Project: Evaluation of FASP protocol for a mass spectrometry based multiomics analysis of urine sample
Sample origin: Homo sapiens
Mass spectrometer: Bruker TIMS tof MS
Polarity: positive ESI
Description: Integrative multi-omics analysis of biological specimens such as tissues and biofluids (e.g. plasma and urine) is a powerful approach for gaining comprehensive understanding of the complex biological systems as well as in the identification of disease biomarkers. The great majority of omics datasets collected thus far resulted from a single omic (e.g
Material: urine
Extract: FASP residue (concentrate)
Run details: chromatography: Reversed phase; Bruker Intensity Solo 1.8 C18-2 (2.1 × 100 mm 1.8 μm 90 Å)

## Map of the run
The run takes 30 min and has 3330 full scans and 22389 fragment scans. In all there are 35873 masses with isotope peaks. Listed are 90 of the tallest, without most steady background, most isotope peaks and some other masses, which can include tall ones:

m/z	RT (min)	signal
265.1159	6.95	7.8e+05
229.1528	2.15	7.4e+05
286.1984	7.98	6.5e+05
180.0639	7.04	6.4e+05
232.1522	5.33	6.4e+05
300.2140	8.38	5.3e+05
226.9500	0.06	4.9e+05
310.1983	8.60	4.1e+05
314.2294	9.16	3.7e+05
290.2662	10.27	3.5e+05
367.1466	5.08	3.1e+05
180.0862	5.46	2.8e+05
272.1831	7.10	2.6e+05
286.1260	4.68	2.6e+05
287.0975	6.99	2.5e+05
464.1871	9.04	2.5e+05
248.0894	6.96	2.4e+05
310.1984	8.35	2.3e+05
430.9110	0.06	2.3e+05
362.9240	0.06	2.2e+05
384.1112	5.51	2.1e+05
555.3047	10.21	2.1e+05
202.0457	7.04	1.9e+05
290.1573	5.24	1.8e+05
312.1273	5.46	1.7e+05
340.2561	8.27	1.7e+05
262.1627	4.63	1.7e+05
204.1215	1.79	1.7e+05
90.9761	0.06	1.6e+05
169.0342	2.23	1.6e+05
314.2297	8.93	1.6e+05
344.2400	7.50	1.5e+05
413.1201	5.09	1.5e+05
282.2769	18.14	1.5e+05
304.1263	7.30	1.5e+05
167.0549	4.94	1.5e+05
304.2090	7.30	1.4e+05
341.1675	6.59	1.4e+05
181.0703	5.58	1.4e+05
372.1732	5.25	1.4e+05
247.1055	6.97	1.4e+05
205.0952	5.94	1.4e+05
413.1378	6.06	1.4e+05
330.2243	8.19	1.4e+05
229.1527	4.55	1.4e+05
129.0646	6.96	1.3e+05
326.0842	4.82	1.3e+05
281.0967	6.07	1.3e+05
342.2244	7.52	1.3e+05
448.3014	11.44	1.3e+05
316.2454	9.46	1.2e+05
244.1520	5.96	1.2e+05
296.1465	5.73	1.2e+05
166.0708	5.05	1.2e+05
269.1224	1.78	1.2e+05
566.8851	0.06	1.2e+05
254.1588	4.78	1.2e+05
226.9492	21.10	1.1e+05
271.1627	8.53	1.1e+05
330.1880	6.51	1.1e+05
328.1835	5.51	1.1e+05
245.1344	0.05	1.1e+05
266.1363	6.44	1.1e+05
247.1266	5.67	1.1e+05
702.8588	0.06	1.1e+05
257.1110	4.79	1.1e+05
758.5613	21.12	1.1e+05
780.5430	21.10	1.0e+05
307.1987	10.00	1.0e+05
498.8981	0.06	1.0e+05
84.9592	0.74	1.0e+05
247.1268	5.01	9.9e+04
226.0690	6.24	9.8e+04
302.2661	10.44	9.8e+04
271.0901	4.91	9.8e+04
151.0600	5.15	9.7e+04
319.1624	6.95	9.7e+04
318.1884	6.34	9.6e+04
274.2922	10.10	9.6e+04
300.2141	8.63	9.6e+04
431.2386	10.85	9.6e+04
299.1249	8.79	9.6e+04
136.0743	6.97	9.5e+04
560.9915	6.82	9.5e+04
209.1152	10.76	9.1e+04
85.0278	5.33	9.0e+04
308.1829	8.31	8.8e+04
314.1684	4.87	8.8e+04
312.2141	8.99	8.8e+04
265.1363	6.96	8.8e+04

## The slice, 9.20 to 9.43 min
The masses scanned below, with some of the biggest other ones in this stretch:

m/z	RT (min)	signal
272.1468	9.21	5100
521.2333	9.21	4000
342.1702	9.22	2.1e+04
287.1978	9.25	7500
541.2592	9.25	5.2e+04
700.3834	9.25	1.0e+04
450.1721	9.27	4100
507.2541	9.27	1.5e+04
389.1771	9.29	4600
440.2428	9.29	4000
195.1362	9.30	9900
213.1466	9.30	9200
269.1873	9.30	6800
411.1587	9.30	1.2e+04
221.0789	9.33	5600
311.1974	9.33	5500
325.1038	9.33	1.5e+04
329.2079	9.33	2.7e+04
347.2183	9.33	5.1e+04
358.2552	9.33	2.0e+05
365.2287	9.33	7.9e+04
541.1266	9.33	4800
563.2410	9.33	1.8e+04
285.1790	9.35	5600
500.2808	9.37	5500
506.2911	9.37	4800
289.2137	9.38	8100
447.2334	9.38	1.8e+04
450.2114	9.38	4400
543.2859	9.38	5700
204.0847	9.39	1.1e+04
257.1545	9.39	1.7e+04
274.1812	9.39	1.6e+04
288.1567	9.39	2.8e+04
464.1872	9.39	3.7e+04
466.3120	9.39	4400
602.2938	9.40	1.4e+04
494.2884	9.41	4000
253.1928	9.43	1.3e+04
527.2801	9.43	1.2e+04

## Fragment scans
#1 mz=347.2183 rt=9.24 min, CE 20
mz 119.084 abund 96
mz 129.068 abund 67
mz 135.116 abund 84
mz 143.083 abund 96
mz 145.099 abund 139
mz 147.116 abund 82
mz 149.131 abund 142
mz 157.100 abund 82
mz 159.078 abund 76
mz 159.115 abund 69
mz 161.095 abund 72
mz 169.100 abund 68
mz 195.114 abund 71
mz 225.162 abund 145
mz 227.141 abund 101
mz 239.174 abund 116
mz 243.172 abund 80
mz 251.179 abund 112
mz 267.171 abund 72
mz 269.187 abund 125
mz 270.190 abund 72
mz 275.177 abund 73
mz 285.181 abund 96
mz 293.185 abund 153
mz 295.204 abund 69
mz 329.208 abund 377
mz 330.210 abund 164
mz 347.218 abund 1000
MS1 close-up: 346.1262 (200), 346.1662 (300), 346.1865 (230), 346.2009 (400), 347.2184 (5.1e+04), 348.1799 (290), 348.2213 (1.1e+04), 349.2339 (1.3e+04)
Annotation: Ion formula C21H31O4+; adduct and structure open. (p = 1.00).
Fragment ions: 347.218 C21H31O4+ precursor; 329.208 C21H29O3+; 275.177 C21H23+; 243.172 C17H23O+; 227.141 C16H19O+; 225.162 C17H21+; 169.100 C13H13+; 161.095 C11H13O+; 159.115 C12H15+; 157.100 C12H13+; 149.131 C11H17+; 147.116 C11H15+; 143.083 C11H11+; 135.116 C10H15+; 129.068 C10H9+; 119.084 C9H11+
Ranked candidates for C21H30O4 [M+H]+: Corticosterone, CC12CCC(=O)C=C1CCC1C2C(O)CC2(C)C(C(=O)CO)CCC12: 0.09; CC(=O)C1CCC2C3=CC(=O)C4CC(O)C(O)CC4(C)C3CCC12C: 0.05; not listed: 0.86

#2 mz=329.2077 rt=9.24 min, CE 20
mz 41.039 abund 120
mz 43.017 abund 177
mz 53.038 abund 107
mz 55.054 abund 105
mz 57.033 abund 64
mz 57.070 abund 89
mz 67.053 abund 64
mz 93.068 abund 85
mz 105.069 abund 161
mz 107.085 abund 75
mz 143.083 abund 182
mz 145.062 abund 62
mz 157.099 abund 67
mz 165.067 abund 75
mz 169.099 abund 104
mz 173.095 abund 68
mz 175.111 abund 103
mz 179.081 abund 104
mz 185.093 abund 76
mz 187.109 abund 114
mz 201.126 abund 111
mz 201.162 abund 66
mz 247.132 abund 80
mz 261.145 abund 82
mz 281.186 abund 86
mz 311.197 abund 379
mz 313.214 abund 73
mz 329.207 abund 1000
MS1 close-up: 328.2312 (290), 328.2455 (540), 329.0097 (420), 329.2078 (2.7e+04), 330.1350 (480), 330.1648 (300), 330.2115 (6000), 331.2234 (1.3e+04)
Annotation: Elutes with scan 1, whose fragments include this mass, so it may be a piece broken off in the ion source. Going by this scan only: Ion formula C21H29O3+; adduct and structure open. (p = 0.99).
Fragment ions: 329.207 C21H29O3+ precursor; 311.197 C21H27O2+; 247.132 C15H19O3+; 201.162 C15H21+; 201.126 C14H17O+; 175.111 C12H15O+; 173.095 C12H13O+; 157.099 C12H13+; 107.085 C8H11+; 105.069 C8H9+; 67.053 C5H7+; 57.070 C4H9+; 57.033 C3H5O+; 55.054 C4H7+; 53.038 C4H5+; 43.017 C2H3O+; 41.039 C3H5+
Ranked candidates for C21H28O3 [M+H]+: Segesterone, C=C1CC2C3CCC4=CC(=O)CCC4C3CCC2(C)C1(O)C(C)=O: 0.23; CC(=O)C1(O)CCC2C3C=CC4=CC(=O)CCC4(C)C3CCC21C: 0.10; CC(=O)C1CCC2(O)C3C=CC4=CC(=O)CCC4(C)C3CCC12C: 0.05; not listed: 0.62

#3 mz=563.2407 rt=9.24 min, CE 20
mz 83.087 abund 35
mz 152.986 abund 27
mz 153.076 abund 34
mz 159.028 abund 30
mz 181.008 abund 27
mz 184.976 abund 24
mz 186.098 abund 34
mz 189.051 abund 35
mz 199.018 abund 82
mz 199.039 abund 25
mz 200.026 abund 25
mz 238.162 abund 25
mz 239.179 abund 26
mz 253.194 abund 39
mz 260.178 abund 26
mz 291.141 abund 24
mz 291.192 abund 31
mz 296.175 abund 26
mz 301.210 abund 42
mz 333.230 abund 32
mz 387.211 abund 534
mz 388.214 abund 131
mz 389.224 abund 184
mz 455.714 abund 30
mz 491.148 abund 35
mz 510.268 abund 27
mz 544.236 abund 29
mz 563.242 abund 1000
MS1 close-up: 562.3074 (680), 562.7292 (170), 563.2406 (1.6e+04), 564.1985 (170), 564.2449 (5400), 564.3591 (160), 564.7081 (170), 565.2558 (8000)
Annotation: Tentative composition C27H40NaO11+. (p = 0.81).
Fragment ions: 563.242 C27H40NaO11+ precursor; 491.148 C22H28NaO11+; 387.211 C21H32NaO5+; 291.192 C16H28NaO3+; 291.141 C13H23O7+; 189.051 C9H10NaO3+; 159.028 C6H7O5+; 153.076 C5H13O5+

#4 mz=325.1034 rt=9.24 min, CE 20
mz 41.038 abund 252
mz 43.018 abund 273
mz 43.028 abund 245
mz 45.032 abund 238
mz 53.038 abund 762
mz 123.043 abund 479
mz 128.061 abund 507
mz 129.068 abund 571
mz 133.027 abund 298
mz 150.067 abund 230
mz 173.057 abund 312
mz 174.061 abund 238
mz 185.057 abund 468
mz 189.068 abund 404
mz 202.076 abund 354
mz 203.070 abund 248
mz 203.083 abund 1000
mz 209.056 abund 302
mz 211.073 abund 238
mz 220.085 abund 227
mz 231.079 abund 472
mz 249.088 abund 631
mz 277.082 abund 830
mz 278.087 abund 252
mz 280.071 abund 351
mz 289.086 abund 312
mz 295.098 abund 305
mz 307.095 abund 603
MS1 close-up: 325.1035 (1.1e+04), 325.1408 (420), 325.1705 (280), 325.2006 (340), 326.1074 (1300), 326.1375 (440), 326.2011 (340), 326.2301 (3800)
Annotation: Tentative composition C19H17O5+.

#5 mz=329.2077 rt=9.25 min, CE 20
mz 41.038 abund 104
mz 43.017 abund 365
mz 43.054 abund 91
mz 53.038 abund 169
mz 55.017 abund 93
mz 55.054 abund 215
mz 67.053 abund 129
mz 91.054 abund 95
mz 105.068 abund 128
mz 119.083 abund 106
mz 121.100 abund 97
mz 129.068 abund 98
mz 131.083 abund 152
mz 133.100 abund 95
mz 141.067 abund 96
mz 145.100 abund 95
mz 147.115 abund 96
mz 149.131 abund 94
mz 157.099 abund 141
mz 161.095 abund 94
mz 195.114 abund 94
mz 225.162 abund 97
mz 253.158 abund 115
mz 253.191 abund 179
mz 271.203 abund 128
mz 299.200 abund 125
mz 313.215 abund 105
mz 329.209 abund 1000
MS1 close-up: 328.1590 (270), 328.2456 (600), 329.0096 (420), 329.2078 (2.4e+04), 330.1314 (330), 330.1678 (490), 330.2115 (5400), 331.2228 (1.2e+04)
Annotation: Elutes with scan 1, which has this ion among its fragments, so it may be a piece formed before the scan. Going by this scan only: Ion formula C21H29O3+; adduct and structure open. (p = 1.00).
Fragment ions: 329.209 C21H29O3+ precursor; 271.203 C19H27O+; 253.158 C18H21O+; 225.162 C17H21+; 161.095 C11H13O+; 157.099 C12H13+; 149.131 C11H17+; 147.115 C11H15+; 145.100 C11H13+; 133.100 C10H13+; 121.100 C9H13+; 105.068 C8H9+; 91.054 C7H7+; 67.053 C5H7+; 55.054 C4H7+; 55.017 C3H3O+; 53.038 C4H5+; 43.054 C3H7+; 43.017 C2H3O+; 41.038 C3H5+
Ranked candidates for C21H28O3 [M+H]+: Segesterone, C=C1CC2C3CCC4=CC(=O)CCC4C3CCC2(C)C1(O)C(C)=O: 0.22; CC12CC(=CO)C(=O)C=C1C=CC1C2CCC2(C)C1CCC2(C)O: 0.06; 6-Ketoprogesterone, CC(=O)C1CCC2C3CC(=O)C4=CC(=O)CCC4(C)C3CCC12C: 0.06; CC12CCC3=C4CCC(=O)C=C4CCC3C1CCC2(O)C=CCO: 0.05; not listed: 0.61

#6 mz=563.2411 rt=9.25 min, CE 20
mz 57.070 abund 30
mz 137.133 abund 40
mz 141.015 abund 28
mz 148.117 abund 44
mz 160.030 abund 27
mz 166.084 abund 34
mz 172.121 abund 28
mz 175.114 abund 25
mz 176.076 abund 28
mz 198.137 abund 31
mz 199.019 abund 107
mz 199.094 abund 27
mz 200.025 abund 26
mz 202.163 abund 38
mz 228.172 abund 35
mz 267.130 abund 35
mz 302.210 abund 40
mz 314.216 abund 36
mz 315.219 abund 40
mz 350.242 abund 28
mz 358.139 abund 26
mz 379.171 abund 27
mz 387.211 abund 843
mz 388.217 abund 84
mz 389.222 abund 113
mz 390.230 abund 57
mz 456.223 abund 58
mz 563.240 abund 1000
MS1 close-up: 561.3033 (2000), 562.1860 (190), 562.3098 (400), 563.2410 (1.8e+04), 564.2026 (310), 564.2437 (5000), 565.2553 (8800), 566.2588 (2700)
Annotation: Tentative composition C27H40NaO11+. (p = 0.81).
Fragment ions: 563.240 C27H40NaO11+ precursor; 387.211 C21H32NaO5+; 199.019 C6H8NaO6+

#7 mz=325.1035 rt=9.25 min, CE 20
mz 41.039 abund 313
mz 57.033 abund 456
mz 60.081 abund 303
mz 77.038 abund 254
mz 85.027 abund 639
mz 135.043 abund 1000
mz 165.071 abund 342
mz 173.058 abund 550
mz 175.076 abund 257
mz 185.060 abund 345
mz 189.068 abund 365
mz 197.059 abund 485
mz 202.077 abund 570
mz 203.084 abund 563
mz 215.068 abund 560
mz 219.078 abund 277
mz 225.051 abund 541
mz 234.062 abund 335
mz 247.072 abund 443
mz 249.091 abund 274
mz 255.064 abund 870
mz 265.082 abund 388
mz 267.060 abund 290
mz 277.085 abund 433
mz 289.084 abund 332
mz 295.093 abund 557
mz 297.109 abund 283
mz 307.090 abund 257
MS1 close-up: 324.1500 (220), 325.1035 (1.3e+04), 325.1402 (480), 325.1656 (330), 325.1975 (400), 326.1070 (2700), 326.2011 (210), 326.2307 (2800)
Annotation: Tentative composition C19H17O5+. (p = 0.89).
Fragment ions: 295.093 C18H15O4+; 289.084 C19H13O3+; 255.064 C15H11O4+; 219.078 C16H11O+; 215.068 C13H11O3+; 203.084 C16H11+; 202.077 C16H10+•; 197.059 C13H9O2+; 189.068 C15H9+; 173.058 C11H9O2+; 135.043 C8H7O2+; 85.027 C4H5O2+; 77.038 C6H5+; 57.033 C3H5O+; 41.039 C3H5+
Ranked candidates for C19H18O6 [M+H-H2O]+: sesamin monocatechol, Oc1ccc(C2OCC3C(c4ccc5c(c4)OCO5)OCC23)cc1O: 0.13; not listed: 0.87

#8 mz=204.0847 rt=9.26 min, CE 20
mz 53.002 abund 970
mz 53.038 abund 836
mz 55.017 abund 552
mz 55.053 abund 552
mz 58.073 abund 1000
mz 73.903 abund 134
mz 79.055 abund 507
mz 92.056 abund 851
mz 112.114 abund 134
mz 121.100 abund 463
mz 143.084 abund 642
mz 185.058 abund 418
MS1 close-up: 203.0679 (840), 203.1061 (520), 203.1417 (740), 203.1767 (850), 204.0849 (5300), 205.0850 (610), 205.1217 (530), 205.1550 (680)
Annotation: By mass alone: 55.053 C4H7+, 55.017 C3H3O+, 53.038 C4H5+. Formula: undetermined. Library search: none.

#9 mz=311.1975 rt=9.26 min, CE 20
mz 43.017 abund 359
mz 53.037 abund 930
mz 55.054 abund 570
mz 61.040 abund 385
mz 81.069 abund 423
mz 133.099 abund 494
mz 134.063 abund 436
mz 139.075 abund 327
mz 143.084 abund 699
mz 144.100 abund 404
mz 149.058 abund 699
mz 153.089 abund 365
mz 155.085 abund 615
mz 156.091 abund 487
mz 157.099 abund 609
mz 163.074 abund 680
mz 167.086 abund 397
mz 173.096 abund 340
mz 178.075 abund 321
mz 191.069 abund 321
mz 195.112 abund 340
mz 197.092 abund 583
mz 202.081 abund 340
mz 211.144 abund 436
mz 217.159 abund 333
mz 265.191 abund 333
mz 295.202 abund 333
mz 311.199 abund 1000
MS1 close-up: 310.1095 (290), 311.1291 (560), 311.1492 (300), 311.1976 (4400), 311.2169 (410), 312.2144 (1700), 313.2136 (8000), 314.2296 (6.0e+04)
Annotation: Tentative composition C21H27O2+.

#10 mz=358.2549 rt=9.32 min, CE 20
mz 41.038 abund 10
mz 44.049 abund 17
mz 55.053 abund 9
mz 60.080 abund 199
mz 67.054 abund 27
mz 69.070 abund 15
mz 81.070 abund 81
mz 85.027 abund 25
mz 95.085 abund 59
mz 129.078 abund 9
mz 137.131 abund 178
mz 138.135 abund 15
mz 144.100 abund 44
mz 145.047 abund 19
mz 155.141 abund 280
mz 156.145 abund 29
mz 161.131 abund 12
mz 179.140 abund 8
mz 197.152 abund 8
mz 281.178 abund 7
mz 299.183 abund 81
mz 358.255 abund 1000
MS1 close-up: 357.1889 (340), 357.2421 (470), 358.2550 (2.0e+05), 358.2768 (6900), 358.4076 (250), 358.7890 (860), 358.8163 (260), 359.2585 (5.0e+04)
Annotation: Tentatively the lipid CAR 12:1;O (C19H35NO5, [M+H]+). (p = 0.61).
Fragment ions: 358.255 C19H36NO5+ precursor; 299.183 C16H27O5+; 161.131 C12H17+; 155.141 C10H19O+; 144.100 C7H14NO2+; 137.131 C10H17+; 95.085 C7H11+; 85.027 C4H5O2+; 81.070 C6H9+; 69.070 C5H9+; 67.054 C5H7+; 60.080 C3H10N+; 44.049 C2H6N+

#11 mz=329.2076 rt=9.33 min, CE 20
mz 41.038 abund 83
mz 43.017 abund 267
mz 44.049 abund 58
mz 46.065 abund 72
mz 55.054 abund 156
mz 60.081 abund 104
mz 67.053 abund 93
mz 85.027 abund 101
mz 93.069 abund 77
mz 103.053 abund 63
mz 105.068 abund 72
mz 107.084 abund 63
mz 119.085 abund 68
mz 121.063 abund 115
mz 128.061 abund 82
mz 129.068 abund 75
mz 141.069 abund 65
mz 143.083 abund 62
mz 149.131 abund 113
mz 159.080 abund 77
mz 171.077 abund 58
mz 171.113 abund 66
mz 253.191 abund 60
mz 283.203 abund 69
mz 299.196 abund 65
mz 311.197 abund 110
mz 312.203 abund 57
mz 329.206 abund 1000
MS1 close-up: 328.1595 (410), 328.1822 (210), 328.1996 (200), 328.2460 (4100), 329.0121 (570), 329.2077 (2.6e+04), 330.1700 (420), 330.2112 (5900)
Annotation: Elutes with scan 1, whose fragments include this mass, so it may be a piece broken off in the ion source. Going by this scan only: Neutral losses: CH2O2 to 283.203. By mass alone: 149.131 C11H17+, 121.063 C8H9O+, 119.085 C9H11+, 107.084 C8H11+, 103.053 C8H7+, 93.069 C7H9+, 85.027 C4H5O2+, 60.081 C3H10N+, 55.054 C4H7+, 46.065 C2H8N+, 44.049 C2H6N+, 43.017 C2H3O+, 41.038 C3H5+. Possible markers: 85.027 (the acylcarnitine marker). Formula: undetermined. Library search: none.

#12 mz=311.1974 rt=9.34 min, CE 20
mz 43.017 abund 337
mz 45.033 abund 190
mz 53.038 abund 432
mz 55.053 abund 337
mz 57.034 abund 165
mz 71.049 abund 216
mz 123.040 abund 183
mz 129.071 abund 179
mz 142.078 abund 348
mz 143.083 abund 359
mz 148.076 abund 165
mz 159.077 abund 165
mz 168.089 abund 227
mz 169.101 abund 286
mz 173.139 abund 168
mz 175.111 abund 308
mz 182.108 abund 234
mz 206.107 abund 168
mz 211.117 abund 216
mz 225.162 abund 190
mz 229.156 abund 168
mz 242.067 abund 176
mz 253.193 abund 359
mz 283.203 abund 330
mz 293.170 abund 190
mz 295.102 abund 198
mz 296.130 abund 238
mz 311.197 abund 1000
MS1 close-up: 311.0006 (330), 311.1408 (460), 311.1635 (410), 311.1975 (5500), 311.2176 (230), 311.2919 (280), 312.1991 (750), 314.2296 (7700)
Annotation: Tentative composition C21H27O2+.

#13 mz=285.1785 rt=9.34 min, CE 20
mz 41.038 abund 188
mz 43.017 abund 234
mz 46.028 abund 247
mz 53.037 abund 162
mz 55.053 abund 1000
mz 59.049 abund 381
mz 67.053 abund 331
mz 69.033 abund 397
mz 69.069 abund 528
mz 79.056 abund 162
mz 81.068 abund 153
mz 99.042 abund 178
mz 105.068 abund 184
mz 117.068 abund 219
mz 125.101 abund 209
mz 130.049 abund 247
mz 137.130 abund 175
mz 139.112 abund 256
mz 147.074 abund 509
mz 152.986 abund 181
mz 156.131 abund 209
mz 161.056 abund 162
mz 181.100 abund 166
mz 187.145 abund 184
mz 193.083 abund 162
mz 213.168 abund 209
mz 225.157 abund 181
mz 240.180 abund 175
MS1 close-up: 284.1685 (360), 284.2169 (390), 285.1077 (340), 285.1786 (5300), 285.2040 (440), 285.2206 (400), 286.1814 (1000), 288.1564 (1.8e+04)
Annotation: Tentative composition C14H25N2O4+.

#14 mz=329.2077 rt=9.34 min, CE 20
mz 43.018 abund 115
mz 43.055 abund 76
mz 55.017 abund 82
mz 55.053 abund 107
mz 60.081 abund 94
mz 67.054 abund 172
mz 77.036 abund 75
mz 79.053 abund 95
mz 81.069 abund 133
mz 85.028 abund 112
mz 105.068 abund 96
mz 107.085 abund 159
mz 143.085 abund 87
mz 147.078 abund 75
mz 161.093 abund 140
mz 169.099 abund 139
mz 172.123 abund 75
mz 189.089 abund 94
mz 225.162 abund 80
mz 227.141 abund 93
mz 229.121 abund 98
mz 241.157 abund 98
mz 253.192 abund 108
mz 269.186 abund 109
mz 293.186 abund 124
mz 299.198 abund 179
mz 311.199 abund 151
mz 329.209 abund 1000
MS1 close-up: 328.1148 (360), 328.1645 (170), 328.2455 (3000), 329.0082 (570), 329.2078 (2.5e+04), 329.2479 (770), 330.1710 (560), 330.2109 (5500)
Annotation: Comes out with scan 1, whose fragments include this mass, so it may be a piece formed before the scan. Going by this scan only: Ion formula C21H29O3+; adduct and structure open. (p = 1.00).
Fragment ions: 329.209 C21H29O3+ precursor; 311.199 C21H27O2+; 299.198 C20H27O2+; 241.157 C17H21O+; 229.121 C15H17O2+; 227.141 C16H19O+; 225.162 C17H21+; 189.089 C12H13O2+; 172.123 C13H16+•; 169.099 C13H13+; 143.085 C11H11+; 107.085 C8H11+; 85.028 C4H5O2+; 81.069 C6H9+; 67.054 C5H7+; 55.053 C4H7+; 55.017 C3H3O+; 43.055 C3H7+; 43.018 C2H3O+
Ranked candidates for C21H28O3 [M+H]+: Nomegestrol, CC(=O)C1(O)CCC2C3C=C(C)C4=CC(=O)CCC4C3CCC21C: 0.25; CC(=O)C1CCC2C3CCC4=CC(=O)CCC45COC(CC12C)C35: 0.04; Segesterone, C=C1CC2C3CCC4=CC(=O)CCC4C3CCC2(C)C1(O)C(C)=O: 0.04; CC(=O)C1(O)CCC2C3C=CC4=CC(=O)CCC4(C)C3CCC21C: 0.04; not listed: 0.63

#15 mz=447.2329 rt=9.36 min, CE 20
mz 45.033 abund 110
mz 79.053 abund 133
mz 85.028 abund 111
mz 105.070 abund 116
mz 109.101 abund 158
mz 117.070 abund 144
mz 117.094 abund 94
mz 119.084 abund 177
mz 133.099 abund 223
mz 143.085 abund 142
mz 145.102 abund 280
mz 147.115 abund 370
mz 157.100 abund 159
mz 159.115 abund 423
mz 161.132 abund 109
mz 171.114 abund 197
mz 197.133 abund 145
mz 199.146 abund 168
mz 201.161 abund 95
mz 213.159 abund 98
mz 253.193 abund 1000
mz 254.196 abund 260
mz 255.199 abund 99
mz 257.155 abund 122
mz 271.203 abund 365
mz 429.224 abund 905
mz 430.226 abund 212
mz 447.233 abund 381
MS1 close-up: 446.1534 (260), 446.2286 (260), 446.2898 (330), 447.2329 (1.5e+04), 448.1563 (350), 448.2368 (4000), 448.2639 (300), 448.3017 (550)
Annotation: Ion formula C25H35O7+; adduct and structure open. (p = 0.93). Likely class: Steroids and steroid derivatives. This scan alone may not settle the call.
Fragment ions: 447.233 C25H35O7+ precursor; 429.224 C25H33O6+; 253.193 C19H25+; 161.132 C12H17+; 157.100 C12H13+; 147.115 C11H15+; 143.085 C11H11+; 119.084 C9H11+; 117.070 C9H9+; 109.101 C8H13+; 105.070 C8H9+; 85.028 C4H5O2+; 79.053 C6H7+; 45.033 C2H5O+

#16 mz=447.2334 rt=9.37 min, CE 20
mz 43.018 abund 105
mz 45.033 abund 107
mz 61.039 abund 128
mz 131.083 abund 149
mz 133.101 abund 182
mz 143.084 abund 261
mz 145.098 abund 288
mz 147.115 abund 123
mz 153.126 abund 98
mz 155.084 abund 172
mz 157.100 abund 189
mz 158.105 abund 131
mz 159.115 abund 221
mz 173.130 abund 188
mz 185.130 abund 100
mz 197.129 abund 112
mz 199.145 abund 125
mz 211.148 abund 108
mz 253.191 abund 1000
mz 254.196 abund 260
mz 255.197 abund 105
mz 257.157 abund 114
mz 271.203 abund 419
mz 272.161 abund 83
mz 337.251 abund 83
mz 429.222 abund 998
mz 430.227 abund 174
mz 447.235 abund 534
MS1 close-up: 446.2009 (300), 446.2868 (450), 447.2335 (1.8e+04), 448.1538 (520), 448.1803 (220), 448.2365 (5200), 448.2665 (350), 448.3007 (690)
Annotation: Ion formula C25H35O7+; adduct and structure open.

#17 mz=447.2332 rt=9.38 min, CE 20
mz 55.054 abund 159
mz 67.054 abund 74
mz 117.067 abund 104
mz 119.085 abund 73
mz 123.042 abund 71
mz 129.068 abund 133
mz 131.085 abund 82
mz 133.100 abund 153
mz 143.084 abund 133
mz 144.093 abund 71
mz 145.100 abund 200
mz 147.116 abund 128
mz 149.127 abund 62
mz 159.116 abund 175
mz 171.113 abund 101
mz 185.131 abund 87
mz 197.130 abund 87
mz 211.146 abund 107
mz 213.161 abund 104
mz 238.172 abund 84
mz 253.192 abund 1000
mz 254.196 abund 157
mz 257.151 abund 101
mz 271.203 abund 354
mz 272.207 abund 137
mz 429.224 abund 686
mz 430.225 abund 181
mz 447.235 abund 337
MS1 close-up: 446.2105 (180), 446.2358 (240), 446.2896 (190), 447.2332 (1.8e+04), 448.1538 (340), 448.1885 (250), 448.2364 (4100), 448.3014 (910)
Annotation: Ion formula C25H35O7+; adduct and structure open. (p = 0.95). Likely class: Steroids and steroid derivatives.
Fragment ions: 447.235 C25H35O7+ precursor; 429.224 C25H33O6+; 271.203 C19H27O+; 257.151 C17H21O2+; 253.192 C19H25+; 213.161 C16H21+; 211.146 C16H19+; 185.131 C14H17+; 159.116 C12H15+; 147.116 C11H15+; 145.100 C11H13+; 143.084 C11H11+; 133.100 C10H13+; 131.085 C10H11+; 129.068 C10H9+; 119.085 C9H11+; 67.054 C5H7+; 55.054 C4H7+

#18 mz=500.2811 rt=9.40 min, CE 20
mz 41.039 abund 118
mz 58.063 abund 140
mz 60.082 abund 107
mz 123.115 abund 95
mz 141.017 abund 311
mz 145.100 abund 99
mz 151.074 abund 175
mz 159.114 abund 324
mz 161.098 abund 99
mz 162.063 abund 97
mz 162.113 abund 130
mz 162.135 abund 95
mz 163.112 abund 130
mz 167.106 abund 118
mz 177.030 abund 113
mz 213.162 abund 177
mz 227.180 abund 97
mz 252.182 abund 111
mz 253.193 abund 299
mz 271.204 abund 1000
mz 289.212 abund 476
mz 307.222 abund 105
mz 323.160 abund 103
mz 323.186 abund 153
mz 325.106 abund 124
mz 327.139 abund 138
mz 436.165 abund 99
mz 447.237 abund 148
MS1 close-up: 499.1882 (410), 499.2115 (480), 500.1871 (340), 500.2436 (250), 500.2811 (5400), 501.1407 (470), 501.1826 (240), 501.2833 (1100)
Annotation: Tentative composition C25H42NO9+.

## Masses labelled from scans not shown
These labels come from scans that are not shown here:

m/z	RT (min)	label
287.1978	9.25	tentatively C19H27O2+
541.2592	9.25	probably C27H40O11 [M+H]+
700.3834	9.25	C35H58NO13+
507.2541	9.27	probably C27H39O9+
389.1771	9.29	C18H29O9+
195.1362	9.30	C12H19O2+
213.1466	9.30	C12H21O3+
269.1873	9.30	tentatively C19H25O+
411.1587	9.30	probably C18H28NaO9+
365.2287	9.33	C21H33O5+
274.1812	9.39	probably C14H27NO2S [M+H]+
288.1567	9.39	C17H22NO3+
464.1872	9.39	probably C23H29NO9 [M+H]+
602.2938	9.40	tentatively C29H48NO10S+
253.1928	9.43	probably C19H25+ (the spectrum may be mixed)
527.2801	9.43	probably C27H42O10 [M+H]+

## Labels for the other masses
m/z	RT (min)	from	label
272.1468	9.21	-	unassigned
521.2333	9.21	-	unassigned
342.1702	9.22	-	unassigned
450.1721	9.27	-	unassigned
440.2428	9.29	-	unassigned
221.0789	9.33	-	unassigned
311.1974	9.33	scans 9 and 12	tentatively C21H27O2+
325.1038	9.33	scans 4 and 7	tentatively C19H17O5+
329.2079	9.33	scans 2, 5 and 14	C21H29O3+
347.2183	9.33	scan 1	C21H31O4+
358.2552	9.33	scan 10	tentatively CAR 12:1;O, C19H35NO5 [M+H]+
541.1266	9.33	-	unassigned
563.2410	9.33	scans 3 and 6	tentatively C27H40NaO11+
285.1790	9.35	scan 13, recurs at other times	tentatively C14H25N2O4+ (perhaps background, or a peak's tail)
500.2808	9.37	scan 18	tentatively C25H42NO9+
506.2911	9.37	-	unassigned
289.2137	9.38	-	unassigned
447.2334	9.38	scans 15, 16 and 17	probably C25H35O7+
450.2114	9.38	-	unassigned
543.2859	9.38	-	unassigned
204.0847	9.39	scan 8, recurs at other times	unassigned (perhaps background, or a peak's tail)
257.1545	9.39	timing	probably [M+H-NH3]+ of the molecule that gives 274.1812 (C14H27NO2S)
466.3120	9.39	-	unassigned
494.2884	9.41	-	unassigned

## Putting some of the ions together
- At 9.39 min, 2 masses probably come from one molecule, C14H27NO2S: 274.1812 [M+H]+ and 257.1545 [M+H-NH3]+.